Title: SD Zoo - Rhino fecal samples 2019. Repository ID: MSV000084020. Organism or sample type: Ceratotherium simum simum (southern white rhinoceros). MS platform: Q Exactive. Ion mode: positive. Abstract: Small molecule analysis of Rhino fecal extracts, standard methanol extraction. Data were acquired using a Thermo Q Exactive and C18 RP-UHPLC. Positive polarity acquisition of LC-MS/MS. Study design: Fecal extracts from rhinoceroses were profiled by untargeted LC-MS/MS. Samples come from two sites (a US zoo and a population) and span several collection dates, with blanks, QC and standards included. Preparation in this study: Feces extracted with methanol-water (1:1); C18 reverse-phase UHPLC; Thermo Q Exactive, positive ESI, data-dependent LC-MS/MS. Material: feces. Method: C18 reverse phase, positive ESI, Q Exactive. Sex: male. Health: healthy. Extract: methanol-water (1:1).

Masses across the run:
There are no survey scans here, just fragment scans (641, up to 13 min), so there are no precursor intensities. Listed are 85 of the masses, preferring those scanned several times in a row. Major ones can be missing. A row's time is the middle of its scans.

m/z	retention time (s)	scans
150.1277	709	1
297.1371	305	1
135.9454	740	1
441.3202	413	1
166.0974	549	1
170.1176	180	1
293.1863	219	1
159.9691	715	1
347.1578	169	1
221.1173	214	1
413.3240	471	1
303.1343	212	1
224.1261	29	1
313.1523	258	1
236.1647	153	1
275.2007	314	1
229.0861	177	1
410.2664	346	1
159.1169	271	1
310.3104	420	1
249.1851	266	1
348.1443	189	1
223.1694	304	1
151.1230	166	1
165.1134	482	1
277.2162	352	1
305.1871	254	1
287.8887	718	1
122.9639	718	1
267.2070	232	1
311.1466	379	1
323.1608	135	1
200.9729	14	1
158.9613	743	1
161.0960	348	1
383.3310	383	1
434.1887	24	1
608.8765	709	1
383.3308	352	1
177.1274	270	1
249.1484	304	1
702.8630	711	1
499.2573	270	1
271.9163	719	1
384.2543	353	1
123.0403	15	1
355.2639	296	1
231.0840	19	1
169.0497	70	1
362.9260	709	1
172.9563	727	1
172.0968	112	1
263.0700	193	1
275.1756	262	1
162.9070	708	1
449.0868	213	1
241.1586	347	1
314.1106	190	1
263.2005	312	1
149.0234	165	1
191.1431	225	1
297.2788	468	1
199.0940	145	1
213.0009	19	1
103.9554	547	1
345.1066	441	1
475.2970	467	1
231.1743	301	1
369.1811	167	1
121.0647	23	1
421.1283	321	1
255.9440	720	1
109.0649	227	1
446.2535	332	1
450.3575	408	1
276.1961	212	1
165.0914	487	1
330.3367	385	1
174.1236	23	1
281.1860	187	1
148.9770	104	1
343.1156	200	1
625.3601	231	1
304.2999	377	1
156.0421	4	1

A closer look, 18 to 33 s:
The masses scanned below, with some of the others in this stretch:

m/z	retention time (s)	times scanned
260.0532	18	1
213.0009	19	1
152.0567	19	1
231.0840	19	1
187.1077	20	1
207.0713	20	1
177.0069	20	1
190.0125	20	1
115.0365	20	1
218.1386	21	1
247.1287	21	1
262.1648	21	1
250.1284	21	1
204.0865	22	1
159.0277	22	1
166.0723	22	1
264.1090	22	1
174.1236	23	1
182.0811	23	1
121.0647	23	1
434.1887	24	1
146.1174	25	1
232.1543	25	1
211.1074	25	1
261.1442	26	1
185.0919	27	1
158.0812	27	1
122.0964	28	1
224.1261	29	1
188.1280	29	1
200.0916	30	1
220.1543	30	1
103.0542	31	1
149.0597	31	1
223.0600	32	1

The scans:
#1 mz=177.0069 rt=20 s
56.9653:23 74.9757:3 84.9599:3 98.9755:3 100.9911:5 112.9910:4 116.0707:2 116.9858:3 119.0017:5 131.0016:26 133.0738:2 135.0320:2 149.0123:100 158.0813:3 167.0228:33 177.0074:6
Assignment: Reads as calcium adduct ion (CaC4H9O5+). Estimated probability 0.97.

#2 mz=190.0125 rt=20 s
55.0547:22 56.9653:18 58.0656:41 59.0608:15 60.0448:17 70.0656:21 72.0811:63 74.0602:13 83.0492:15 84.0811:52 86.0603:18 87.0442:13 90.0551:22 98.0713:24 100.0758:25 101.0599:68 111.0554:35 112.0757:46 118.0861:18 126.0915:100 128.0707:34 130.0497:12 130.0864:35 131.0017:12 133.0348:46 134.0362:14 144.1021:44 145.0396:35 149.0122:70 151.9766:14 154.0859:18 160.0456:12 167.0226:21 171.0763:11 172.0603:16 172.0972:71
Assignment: Best ion formula, uncertain: C5H5KN5O+. This ion alone may not settle the call. Much of the strong signal is not assigned to this ion.

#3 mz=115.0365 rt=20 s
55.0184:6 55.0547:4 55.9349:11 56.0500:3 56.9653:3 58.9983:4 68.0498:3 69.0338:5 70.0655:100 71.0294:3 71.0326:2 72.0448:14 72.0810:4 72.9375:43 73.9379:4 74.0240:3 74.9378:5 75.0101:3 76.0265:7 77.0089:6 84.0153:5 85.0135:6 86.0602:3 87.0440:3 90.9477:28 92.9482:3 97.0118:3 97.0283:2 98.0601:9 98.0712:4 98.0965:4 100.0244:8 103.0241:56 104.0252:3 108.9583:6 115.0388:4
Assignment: No formula scored well. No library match.

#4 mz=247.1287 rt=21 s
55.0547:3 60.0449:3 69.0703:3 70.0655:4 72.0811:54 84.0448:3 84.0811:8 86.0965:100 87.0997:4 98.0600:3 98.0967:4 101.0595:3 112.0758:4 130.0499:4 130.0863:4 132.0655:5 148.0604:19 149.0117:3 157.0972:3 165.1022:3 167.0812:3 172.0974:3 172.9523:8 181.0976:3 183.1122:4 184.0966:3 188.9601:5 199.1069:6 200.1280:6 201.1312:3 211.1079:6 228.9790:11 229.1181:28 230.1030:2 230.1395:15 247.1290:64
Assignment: Likely formula C10H18N2O5 ([M+H]+, ion C10H19N2O5+). Estimated probability 0.94. Class: Carboxylic acids and derivatives.
Peaks:
- 70.0655 = C4H8N+
- 72.0811 = C4H10N+
- 84.0811 = C5H10N+
- 86.0965 = C5H12N+
- 130.0499 = C5H8NO3+
- 130.0863 = C6H12NO2+
- 132.0655 = C5H10NO3+
- 148.0604 = C5H10NO4+ (C5H9NO lost)
- 183.1122 = C9H15N2O2+ (CH2O2 + H2O lost)
- 199.1069 = C9H15N2O3+ (CH4O2 lost)
- 211.1079 = C10H15N2O3+ (2 H2O lost)
- 229.1181 = C10H17N2O4+ (H2O lost)
- 247.1290 = C10H19N2O5+ (precursor)
Candidates for C10H18N2O5 [M+H]+, with the chance of each:
- Ile-Asp, CCC(C)C(N)C(=O)NC(CC(=O)O)C(=O)O (0.13)
- Leu-Asp, CC(C)CC(N)C(=O)NC(CC(=O)O)C(=O)O (0.11)
- Asp-Ile, CCC(C)C(NC(=O)C(N)CC(=O)O)C(=O)O (0.07)
- not listed (0.69)

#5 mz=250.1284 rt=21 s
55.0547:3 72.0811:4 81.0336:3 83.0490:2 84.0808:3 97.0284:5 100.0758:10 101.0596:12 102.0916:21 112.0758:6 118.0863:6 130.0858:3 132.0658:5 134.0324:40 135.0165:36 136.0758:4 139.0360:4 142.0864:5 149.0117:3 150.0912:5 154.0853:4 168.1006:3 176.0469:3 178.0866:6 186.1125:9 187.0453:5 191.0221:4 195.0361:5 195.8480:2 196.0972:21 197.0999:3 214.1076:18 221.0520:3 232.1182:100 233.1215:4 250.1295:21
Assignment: Likely formula C10H19NO6 ([M+H]+, ion C10H20NO6+). Estimated probability 0.89.
Peaks:
- 97.0284 = C5H5O2+
- 100.0758 = C5H10NO+
- 101.0596 = C5H9O2+
- 102.0916 = C5H12NO+
- 112.0758 = C6H10NO+
- 118.0863 = C5H12NO2+
- 132.0658 = C5H10NO3+
- 136.0758 = C8H10NO+
- 142.0864 = C7H12NO2+
- 150.0912 = C9H12NO+
- 178.0866 = C10H12NO2+
- 186.1125 = C9H16NO3+ (CH2O2 + H2O lost)
- 196.0972 = C10H14NO3+ (3 H2O lost)
- 214.1076 = C10H16NO4+ (2 H2O lost)
- 232.1182 = C10H18NO5+ (H2O lost)
- 250.1295 = C10H20NO6+ (precursor)
Candidates for C10H19NO6 [M+H]+, with the chance of each:
- CC(C)C(NCC1(O)OCC(O)C1O)C(=O)O (in silico) (0.12)
- CC(C)C(NCC(=O)C(O)C(O)CO)C(=O)O (0.08)
- not listed (0.80)

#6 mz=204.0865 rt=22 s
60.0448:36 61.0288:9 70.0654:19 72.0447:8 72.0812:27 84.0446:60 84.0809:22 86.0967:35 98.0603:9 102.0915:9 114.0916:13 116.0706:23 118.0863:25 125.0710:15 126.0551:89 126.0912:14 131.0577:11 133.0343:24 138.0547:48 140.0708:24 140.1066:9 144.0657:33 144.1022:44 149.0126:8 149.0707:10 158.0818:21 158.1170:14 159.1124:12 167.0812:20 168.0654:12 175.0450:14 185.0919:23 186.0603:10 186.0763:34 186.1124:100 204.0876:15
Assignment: Ion formula C8H14NO5+; adduct and structure open. Estimated probability 1.00.
Peaks:
- 60.0448 = C2H6NO+
- 61.0288 = C2H5O2+
- 70.0654 = C4H8N+
- 72.0447 = C3H6NO+
- 72.0812 = C4H10N+
- 84.0446 = C4H6NO+
- 84.0809 = C5H10N+
- 86.0967 = C5H12N+
- 98.0603 = C5H8NO+
- 102.0915 = C5H12NO+
- 114.0916 = C6H12NO+ (C2H2O4 lost)
- 116.0706 = C5H10NO2+ (C3H4O3 lost)
- 118.0863 = C5H12NO2+ (C3H2O3 lost)
- 126.0551 = C6H8NO2+ (C2H6O3 lost)
- 126.0912 = C7H12NO+ (CH2O4 lost)
- 138.0547 = C7H8NO2+
- 140.0708 = C7H10NO2+ (CH2O2 + H2O lost)
- 144.0657 = C6H10NO3+ (C2H4O2 lost)
- 158.0818 = C7H12NO3+ (CH2O2 lost)
- 168.0654 = C8H10NO3+ (2 H2O lost)
- 186.0763 = C8H12NO4+ (H2O lost)
- 204.0876 = C8H14NO5+ (precursor)

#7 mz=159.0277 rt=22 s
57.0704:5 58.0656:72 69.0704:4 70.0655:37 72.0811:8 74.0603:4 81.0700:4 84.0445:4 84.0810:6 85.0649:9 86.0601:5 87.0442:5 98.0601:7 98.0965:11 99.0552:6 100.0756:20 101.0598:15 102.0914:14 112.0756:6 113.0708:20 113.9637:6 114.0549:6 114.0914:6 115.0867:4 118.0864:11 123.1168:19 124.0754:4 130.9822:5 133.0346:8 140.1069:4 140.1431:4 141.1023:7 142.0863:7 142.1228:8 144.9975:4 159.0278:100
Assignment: Ion formula C5H4N4NaO+; adduct and structure open. This ion alone may not settle the call.

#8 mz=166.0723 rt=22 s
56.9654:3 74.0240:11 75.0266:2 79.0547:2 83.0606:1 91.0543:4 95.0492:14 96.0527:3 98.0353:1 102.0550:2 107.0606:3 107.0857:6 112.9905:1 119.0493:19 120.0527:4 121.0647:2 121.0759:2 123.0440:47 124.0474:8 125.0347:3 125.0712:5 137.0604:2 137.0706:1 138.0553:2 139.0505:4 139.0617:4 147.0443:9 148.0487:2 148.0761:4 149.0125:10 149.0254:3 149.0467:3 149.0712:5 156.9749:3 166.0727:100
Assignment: Best ion formula, uncertain: C6H8N5O+. The call may need more than this one scan.

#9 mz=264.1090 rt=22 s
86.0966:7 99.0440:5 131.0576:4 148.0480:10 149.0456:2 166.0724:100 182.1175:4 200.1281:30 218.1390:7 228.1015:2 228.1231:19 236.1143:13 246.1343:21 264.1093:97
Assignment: Likely formula C11H13N5O3 ([M+H]+, ion C11H14N5O3+). This scan alone may not settle the call. Estimated probability 0.81.
Peaks:
- 99.0440 = C5H7O2+
- 166.0724 = C6H8N5O+ (C5H6O2 lost)
- 236.1143 = C10H14N5O2+ (CO lost)
- 264.1093 = C11H14N5O3+ (precursor)

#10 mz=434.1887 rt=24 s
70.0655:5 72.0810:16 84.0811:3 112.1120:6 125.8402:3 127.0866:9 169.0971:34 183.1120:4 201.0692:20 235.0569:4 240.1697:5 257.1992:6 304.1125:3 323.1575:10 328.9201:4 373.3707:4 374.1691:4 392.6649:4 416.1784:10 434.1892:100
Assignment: Best ion formula, uncertain: C17H32N5O4S2+. Estimated probability 0.64.
Peaks:
- 70.0655 = C4H8N+
- 72.0810 = C4H10N+
- 84.0811 = C5H10N+
- 112.1120 = C7H14N+
- 127.0866 = C6H11N2O+
- 169.0971 = C8H13N2O2+
- 304.1125 = C15H18N3O2S+
- 323.1575 = C12H27N4O2S2+
- 416.1784 = C17H30N5O3S2+ (H2O lost)
- 434.1892 = C17H32N5O4S2+ (precursor)

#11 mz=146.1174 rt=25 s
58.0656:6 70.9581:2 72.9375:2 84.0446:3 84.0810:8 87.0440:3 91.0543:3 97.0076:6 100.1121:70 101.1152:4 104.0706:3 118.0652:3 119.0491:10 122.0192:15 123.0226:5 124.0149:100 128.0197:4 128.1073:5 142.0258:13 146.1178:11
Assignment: Ion formula C7H16NO2+; adduct and structure open. Much of the strong signal is not assigned to this ion.

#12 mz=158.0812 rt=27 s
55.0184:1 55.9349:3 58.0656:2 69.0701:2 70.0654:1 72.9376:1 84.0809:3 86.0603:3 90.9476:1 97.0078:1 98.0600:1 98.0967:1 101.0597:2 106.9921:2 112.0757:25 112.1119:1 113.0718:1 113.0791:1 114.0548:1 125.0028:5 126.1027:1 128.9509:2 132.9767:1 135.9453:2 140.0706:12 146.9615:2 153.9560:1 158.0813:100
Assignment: Likely formula C7H11NO3 ([M+H]+, ion C7H12NO3+). Estimated probability 0.83.
Peaks:
- 58.0656 = C3H8N+
- 69.0701 = C5H9+ (C2H3NO3 lost)
- 70.0654 = C4H8N+ (C3H4O3 lost)
- 84.0809 = C5H10N+ (C2H2O3 lost)
- 86.0603 = C4H8NO+ (C3H4O2 lost)
- 98.0600 = C5H8NO+ (C2H4O2 lost)
- 101.0597 = C5H9O2+ (C2H3NO lost)
- 112.0757 = C6H10NO+ (CH2O2 lost)
- 114.0548 = C5H8NO2+ (C2H4O lost)
- 140.0706 = C7H10NO2+ (H2O lost)
- 158.0813 = C7H12NO3+ (precursor)

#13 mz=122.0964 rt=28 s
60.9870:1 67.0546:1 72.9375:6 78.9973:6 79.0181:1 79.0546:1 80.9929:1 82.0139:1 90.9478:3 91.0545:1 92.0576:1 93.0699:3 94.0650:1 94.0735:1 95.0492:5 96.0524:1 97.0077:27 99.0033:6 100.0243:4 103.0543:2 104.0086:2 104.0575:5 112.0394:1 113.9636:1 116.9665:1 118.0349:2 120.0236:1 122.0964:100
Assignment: Best ion formula, uncertain: C8H12N+. This scan alone may not settle the call.

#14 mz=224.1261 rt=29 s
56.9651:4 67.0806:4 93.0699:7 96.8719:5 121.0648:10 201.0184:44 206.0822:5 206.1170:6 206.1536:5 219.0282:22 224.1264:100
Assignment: Ion formula C10H19NNaO3+; adduct and structure open. This ion alone may not settle the call.

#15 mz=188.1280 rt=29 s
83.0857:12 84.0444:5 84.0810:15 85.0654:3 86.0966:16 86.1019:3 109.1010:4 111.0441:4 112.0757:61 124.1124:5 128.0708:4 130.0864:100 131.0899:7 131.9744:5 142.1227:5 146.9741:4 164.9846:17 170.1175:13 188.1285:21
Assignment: [M+H]+ of C9H17NO3; best candidate, uncertain: CC(=O)CC(C)NCCCC(=O)O. Estimated probability 0.55. Class: Carboxylic acids and derivatives.
Peaks:
- 83.0857 = C6H11+
- 84.0444 = C4H6NO+
- 84.0810 = C5H10N+
- 86.0966 = C5H12N+
- 112.0757 = C6H10NO+ (C3H8O2 lost)
- 124.1124 = C8H14N+ (CH2O2 + H2O lost)
- 128.0708 = C6H10NO2+ (C3H8O lost)
- 130.0864 = C6H12NO2+ (C3H6O lost)
- 142.1227 = C8H16NO+ (CH2O2 lost)
- 170.1175 = C9H16NO2+ (H2O lost)
- 188.1285 = C9H18NO3+ (precursor)
Candidates for C9H17NO3 [M+H]+, with the chance of each:
- CC(=O)CC(C)NCCCC(=O)O (0.55)
- CC(=O)CC(C)NC(C)(C)C(=O)O (0.13)
- not listed (0.32)

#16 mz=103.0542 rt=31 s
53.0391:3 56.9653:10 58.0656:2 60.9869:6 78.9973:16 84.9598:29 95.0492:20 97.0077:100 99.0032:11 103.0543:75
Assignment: Ion formula C8H7+; adduct and structure open. May be an in-source fragment. Much of the strong signal is not assigned to this ion.

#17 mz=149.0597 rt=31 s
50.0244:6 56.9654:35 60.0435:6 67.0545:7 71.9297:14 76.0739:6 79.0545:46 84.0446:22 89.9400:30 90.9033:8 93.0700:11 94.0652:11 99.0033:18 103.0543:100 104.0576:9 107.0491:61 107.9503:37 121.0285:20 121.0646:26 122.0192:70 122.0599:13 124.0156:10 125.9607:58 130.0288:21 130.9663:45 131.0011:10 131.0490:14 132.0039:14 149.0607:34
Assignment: Likely formula C9H8O2 ([M+H]+, ion C9H9O2+).

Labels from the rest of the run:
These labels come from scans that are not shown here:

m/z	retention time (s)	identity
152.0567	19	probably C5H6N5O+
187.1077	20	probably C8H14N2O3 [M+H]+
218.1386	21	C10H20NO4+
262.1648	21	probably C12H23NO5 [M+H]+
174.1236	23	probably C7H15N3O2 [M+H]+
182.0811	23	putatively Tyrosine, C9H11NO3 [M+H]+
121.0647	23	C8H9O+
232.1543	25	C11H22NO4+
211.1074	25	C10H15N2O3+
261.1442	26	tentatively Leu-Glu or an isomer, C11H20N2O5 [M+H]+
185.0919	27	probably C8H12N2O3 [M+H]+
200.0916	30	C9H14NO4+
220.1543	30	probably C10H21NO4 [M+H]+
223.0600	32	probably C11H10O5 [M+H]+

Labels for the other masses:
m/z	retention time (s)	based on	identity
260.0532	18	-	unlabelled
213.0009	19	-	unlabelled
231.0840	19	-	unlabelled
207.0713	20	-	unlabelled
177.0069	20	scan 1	probably a calcium adduct ion
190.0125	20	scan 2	tentatively C5H5KN5O+ (the spectrum may be mixed)
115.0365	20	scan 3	unlabelled
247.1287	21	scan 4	probably C10H18N2O5 [M+H]+
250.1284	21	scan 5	probably C10H19NO6 [M+H]+
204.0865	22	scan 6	C8H14NO5+
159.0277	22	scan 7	probably C5H4N4NaO+
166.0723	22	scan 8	tentatively C6H8N5O+
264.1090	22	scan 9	probably C11H13N5O3 [M+H]+
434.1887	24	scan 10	tentatively C17H32N5O4S2+
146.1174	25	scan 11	probably C7H16NO2+ (the spectrum may be mixed)
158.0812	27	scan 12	probably C7H11NO3 [M+H]+
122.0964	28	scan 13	tentatively C8H12N+
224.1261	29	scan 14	probably C10H19NNaO3+
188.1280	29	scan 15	tentatively CC(=O)CC(C)NCCCC(=O)O, C9H17NO3 [M+H]+
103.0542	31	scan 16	probably C8H7+ (the spectrum may be mixed)
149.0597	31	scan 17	probably C9H8O2 [M+H]+